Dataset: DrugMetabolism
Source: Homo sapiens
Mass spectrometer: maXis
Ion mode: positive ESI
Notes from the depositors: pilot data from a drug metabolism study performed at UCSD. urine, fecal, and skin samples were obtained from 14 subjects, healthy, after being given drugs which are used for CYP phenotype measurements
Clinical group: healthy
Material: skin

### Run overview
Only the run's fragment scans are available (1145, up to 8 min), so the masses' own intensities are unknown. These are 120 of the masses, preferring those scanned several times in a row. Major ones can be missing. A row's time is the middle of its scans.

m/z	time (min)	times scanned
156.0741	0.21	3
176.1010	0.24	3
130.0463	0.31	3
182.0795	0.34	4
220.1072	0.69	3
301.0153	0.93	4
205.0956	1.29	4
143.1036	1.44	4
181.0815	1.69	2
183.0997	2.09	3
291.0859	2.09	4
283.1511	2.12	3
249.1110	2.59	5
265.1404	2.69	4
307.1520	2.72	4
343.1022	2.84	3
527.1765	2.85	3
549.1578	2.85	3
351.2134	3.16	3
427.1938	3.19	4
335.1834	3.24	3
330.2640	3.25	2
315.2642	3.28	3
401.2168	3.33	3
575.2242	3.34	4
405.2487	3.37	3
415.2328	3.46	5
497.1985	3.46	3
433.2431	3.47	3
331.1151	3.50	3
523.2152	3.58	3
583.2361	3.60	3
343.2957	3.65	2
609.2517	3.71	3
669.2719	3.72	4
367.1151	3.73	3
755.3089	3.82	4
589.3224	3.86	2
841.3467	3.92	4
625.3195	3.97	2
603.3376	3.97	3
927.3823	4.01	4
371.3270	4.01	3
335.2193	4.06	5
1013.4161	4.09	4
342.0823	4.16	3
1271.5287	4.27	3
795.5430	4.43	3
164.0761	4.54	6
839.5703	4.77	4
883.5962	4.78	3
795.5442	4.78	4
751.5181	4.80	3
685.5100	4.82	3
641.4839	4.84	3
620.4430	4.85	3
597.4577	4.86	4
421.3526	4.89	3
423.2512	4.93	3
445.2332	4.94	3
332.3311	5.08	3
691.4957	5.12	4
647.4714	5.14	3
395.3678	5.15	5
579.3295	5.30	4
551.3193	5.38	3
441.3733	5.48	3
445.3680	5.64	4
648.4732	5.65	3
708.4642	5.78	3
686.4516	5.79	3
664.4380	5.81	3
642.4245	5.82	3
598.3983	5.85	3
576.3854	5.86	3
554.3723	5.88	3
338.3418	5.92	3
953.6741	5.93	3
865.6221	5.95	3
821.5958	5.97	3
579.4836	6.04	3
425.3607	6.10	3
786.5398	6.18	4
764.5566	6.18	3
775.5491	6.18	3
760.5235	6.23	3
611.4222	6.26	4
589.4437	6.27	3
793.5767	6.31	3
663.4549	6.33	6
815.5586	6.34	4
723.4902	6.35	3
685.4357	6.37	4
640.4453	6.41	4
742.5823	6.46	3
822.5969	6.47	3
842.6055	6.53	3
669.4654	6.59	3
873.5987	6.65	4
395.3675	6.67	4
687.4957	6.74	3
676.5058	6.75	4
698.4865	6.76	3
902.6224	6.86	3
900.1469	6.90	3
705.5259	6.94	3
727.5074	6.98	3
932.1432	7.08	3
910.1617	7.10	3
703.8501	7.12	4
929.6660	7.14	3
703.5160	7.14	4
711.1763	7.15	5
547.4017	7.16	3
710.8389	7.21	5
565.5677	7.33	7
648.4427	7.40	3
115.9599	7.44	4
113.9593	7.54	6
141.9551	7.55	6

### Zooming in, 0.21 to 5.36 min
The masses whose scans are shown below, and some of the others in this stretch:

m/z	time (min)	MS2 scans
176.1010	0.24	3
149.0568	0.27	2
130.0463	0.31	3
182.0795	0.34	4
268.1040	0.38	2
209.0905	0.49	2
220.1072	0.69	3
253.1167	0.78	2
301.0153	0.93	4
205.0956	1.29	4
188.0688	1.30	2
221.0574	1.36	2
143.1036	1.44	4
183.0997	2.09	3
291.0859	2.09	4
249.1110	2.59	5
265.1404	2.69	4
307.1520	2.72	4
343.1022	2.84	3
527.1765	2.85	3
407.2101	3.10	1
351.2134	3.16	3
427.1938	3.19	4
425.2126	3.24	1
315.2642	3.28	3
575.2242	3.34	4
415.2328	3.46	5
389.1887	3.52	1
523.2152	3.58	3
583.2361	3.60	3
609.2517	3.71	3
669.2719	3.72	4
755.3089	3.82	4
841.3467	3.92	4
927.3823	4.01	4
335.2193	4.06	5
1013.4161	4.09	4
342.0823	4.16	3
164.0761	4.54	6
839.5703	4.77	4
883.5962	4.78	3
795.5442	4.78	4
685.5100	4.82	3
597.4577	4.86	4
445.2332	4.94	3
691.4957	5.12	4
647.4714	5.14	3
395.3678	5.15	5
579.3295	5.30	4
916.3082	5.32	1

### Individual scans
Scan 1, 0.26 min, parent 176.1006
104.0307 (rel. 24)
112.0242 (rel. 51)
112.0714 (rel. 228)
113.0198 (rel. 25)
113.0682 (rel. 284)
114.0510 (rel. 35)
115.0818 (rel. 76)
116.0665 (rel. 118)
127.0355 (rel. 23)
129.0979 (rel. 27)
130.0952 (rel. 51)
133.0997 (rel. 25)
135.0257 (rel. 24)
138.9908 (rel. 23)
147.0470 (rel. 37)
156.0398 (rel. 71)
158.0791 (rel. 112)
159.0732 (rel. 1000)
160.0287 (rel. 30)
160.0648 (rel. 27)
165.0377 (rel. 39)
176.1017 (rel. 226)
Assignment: Neutral losses: NH3 to 159.0732. Fragments with one fitting formula: 130.0952 C5H12N3O+.

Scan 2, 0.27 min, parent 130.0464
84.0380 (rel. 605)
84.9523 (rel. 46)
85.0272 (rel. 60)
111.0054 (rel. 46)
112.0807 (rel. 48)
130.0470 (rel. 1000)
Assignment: Ion formula C3H9NNaO3+; adduct and structure open. This scan alone may not settle the call.

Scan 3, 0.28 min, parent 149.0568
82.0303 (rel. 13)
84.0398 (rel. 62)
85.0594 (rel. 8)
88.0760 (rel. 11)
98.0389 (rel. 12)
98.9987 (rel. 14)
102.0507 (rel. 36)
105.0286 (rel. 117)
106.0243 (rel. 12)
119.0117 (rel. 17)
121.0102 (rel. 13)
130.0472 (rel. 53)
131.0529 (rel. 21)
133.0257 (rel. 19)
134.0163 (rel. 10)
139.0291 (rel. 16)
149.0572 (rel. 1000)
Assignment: Best ion formula, uncertain: C7H10NaO2+. This scan alone may not settle the call.

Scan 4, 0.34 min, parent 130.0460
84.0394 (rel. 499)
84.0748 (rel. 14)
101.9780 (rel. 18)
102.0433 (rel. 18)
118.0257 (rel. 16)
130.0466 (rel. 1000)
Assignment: Best ion formula, uncertain: C3H9NNaO3+. This scan alone may not settle the call.

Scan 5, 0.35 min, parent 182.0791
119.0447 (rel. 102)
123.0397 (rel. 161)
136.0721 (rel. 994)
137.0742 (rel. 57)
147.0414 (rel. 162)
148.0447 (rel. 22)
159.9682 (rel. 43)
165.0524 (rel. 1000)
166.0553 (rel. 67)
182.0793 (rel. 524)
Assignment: Best ion formula, uncertain: C9H12NO3+. This scan alone may not settle the call.

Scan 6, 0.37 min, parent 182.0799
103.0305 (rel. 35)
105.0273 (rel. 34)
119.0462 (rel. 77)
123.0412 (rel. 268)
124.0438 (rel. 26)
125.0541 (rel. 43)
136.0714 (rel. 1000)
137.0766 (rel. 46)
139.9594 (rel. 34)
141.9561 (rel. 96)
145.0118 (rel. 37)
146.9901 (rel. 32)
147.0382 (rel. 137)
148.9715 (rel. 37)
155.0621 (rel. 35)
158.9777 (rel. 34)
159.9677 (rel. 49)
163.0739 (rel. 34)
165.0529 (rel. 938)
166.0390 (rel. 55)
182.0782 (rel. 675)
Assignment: Neutral losses: NH3 to 165.0529. Ranked ion formulas (unconfirmed): C7H13NNaO3+, score 0.09.

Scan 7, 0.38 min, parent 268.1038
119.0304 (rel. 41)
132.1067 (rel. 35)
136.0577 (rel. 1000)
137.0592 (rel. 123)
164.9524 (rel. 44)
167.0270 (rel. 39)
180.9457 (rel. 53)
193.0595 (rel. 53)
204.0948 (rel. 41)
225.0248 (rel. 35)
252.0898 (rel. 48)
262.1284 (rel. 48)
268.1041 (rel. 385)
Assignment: C10H14N5O4+; most likely C10H13N5O4 as [M+H]+. No structure assigned. Likely class: Purine nucleosides.
Peak assignments:
- 193.0595 = C9H9N2O3+
- 268.1041 = C10H14N5O4+ precursor
Structure candidates for C10H13N5O4 [M+H]+, most likely first:
- Adenosine, Nc1ncnc2c1ncn2C1OC(CO)C(O)C1O: 19%
- not listed: 81%

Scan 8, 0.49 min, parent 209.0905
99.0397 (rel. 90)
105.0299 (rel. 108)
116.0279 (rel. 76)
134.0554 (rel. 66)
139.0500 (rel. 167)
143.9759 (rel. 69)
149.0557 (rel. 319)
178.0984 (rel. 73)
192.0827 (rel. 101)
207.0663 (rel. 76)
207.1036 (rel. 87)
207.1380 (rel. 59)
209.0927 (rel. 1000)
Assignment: Best ion formula, uncertain: C10H13N2O3+. This scan alone may not settle the call.

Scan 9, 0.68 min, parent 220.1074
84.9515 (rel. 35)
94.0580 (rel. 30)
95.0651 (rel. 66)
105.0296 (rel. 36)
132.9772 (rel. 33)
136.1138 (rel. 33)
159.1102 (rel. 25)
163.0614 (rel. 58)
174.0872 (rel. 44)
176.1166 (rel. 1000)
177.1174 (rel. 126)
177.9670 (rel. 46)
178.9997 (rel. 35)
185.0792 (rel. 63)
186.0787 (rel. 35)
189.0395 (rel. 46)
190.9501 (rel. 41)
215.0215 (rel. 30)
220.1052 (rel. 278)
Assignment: Neutral losses: CO2 to 176.1166. Ranked ion formulas (unconfirmed): C11H14N3O2+, score 0.11.

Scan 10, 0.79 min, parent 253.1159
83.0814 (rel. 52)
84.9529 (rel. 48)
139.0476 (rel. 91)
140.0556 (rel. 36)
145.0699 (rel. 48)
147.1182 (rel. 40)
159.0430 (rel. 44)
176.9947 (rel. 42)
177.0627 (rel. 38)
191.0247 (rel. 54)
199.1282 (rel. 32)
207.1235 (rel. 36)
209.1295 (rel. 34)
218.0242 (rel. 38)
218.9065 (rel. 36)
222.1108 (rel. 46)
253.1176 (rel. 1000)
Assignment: Best ion formula, uncertain: C12H17N2O4+. This scan alone may not settle the call.

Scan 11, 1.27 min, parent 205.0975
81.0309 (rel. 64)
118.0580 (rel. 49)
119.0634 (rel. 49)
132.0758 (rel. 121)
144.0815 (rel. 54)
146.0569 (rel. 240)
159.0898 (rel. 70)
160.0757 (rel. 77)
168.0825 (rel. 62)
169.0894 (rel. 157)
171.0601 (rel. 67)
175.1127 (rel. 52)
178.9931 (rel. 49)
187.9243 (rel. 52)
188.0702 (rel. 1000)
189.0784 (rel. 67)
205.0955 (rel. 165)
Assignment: [M+H]+ of C11H12N2O2, probably Tryptophan, NC(Cc1c[nH]c2ccccc12)C(=O)O. Likely class: Indoles and derivatives. This scan alone may not settle the call.
Peak assignments:
- 144.0815 = C10H10N+
- 159.0898 = C10H11N2+ tryptophan immonium
- 160.0757 = C10H10NO+
- 188.0702 = C11H10NO2+
- 205.0955 = C11H13N2O2+ precursor
Structure candidates for C11H12N2O2 [M+H]+, most likely first:
- Tryptophan, NC(Cc1c[nH]c2ccccc12)C(=O)O: 87%
- not listed: 13%

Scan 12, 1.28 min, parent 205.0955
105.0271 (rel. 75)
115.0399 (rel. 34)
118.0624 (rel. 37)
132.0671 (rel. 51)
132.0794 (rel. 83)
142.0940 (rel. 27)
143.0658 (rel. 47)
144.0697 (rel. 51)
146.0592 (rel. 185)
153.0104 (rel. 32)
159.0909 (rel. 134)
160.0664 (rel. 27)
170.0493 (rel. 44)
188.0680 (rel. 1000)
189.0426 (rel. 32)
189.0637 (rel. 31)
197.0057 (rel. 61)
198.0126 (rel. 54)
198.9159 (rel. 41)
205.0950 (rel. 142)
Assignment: [M+H]+ of C11H12N2O2; a weak lead is Tryptophan, NC(Cc1c[nH]c2ccccc12)C(=O)O or something close to it.
Peak assignments:
- 132.0794 = C9H10N+
- 146.0592 = C9H8NO+
- 159.0909 = C10H11N2+
- 188.0680 = C11H10NO2+
- 205.0950 = C11H13N2O2+ precursor
Structure candidates for C11H12N2O2 [M+H]+, most likely first:
- Tryptophan, NC(Cc1c[nH]c2ccccc12)C(=O)O: 43%
- 2-(1H-indol-3-ylmethylamino)acetic acid, O=C(O)CNCc1c[nH]c2ccccc12: 10%
- not listed: 47%

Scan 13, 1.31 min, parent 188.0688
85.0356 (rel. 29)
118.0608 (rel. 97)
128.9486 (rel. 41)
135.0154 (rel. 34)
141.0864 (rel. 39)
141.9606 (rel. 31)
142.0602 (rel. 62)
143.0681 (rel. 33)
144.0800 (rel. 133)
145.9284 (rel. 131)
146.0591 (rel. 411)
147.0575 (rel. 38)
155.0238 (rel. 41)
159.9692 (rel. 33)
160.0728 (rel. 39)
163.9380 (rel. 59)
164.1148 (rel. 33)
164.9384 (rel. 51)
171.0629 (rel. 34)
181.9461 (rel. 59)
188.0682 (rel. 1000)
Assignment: Appears at about the same time as scan 11, and together they fit one molecule, C11H12N2O2, as [M+H]+ there and [M+H-NH3]+ here. That would make the ion C11H10NO2+.
Peak assignments:
- 144.0800 = C10H10N+
- 146.0591 = C9H8NO+
- 188.0682 = C11H10NO2+ precursor

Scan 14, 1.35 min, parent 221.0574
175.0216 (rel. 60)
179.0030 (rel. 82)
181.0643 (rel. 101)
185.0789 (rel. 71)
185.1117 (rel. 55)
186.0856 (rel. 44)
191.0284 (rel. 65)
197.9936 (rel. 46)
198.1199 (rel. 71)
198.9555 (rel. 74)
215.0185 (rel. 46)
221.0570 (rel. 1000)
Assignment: Ion formula C10H10ClN4+; adduct and structure open. This scan alone may not settle the call.

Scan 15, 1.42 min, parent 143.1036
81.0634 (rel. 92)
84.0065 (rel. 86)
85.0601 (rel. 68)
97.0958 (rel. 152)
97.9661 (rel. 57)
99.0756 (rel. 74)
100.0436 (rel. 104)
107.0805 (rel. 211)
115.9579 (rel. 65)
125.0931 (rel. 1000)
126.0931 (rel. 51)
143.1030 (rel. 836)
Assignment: Best ion formula, uncertain: C6H16NaO2+. Another ion of the same compound would help confirm this.
Peak assignments:
- 125.0931 = C6H14NaO+
- 143.1030 = C6H16NaO2+ precursor

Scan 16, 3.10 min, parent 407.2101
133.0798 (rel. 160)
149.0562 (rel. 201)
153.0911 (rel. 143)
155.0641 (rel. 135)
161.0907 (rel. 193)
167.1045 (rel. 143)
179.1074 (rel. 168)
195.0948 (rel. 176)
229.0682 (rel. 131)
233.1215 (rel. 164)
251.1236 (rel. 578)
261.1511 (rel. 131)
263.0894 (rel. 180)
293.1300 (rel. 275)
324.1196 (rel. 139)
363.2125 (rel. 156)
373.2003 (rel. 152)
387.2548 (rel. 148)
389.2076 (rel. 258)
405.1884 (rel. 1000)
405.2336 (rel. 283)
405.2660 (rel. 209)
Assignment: Best ion formula, uncertain: C22H31O7+. This scan alone may not settle the call.

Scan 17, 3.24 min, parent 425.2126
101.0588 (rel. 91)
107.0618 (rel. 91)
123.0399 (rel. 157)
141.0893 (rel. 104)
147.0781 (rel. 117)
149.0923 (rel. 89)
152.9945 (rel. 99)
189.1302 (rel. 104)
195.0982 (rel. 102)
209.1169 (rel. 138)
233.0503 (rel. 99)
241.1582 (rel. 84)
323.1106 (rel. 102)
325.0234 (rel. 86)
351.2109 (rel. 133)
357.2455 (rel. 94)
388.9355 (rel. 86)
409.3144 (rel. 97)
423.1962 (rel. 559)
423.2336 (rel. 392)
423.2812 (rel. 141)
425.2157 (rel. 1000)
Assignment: Neutral losses: C2H2O3 to 351.2109.

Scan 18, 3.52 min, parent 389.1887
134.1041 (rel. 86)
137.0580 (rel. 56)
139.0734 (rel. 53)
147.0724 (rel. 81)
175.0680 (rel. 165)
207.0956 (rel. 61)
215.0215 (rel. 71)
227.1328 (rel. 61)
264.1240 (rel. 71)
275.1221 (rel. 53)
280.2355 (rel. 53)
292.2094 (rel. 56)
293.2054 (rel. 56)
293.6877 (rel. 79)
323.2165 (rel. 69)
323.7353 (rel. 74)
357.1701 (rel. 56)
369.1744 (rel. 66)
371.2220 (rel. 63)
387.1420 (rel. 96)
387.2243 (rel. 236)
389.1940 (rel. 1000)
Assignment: Neutral losses: C6H10O5 to 227.1328.

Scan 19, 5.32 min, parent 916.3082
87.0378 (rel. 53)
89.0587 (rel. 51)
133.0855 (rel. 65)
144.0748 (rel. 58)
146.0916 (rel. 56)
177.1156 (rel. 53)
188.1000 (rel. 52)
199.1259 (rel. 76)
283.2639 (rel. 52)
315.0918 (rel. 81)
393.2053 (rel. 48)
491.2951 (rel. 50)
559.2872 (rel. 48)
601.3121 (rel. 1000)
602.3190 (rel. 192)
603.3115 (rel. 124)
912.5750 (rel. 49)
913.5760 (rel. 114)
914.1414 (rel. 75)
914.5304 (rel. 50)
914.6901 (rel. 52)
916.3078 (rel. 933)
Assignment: Fragments with one fitting formula: 144.0748 C5H10N3O2+, 89.0587 C4H9O2+.

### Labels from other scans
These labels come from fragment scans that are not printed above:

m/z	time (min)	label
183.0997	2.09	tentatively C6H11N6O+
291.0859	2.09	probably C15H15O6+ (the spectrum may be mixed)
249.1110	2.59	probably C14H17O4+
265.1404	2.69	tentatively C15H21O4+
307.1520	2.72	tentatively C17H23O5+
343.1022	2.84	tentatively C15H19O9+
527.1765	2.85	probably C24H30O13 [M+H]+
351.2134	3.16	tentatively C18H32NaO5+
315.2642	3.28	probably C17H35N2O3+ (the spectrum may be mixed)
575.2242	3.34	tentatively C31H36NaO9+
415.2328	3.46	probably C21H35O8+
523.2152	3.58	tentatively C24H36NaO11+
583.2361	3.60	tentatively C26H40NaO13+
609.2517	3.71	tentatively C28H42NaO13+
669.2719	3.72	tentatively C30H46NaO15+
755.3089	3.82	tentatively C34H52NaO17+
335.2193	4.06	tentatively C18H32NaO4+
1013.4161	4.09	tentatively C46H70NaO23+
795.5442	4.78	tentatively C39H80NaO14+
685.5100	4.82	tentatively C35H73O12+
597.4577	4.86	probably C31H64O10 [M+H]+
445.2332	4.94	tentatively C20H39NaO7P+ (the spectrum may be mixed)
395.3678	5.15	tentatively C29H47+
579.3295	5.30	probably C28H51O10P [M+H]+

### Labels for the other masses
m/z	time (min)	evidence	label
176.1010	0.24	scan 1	unlabelled
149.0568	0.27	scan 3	tentatively C7H10NaO2+
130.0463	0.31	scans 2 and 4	probably C3H9NNaO3+
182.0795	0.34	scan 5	tentatively C9H12NO3+
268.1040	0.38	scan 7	probably C10H13N5O4 [M+H]+
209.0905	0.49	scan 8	tentatively C10H13N2O3+
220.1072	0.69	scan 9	unlabelled
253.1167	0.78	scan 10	tentatively C12H17N2O4+
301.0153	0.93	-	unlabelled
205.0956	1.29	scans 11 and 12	likely Tryptophan, C11H12N2O2 [M+H]+
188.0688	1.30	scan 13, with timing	probably [M+H-NH3]+ of the molecule that gives 205.0956 (likely Tryptophan)
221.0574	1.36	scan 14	probably C10H10ClN4+
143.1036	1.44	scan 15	tentatively C6H16NaO2+
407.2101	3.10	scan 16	tentatively C22H31O7+
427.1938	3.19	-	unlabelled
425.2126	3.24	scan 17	unlabelled
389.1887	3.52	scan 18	unlabelled
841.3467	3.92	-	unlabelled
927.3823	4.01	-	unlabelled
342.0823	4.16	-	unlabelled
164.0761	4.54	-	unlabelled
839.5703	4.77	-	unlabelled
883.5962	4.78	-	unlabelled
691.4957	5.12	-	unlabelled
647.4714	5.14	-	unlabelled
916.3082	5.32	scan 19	unlabelled

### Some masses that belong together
- At 1.29 min, 2 masses probably come from one molecule, likely Tryptophan (C11H12N2O2): 205.0956 [M+H]+ and 188.0688 [M+H-NH3]+.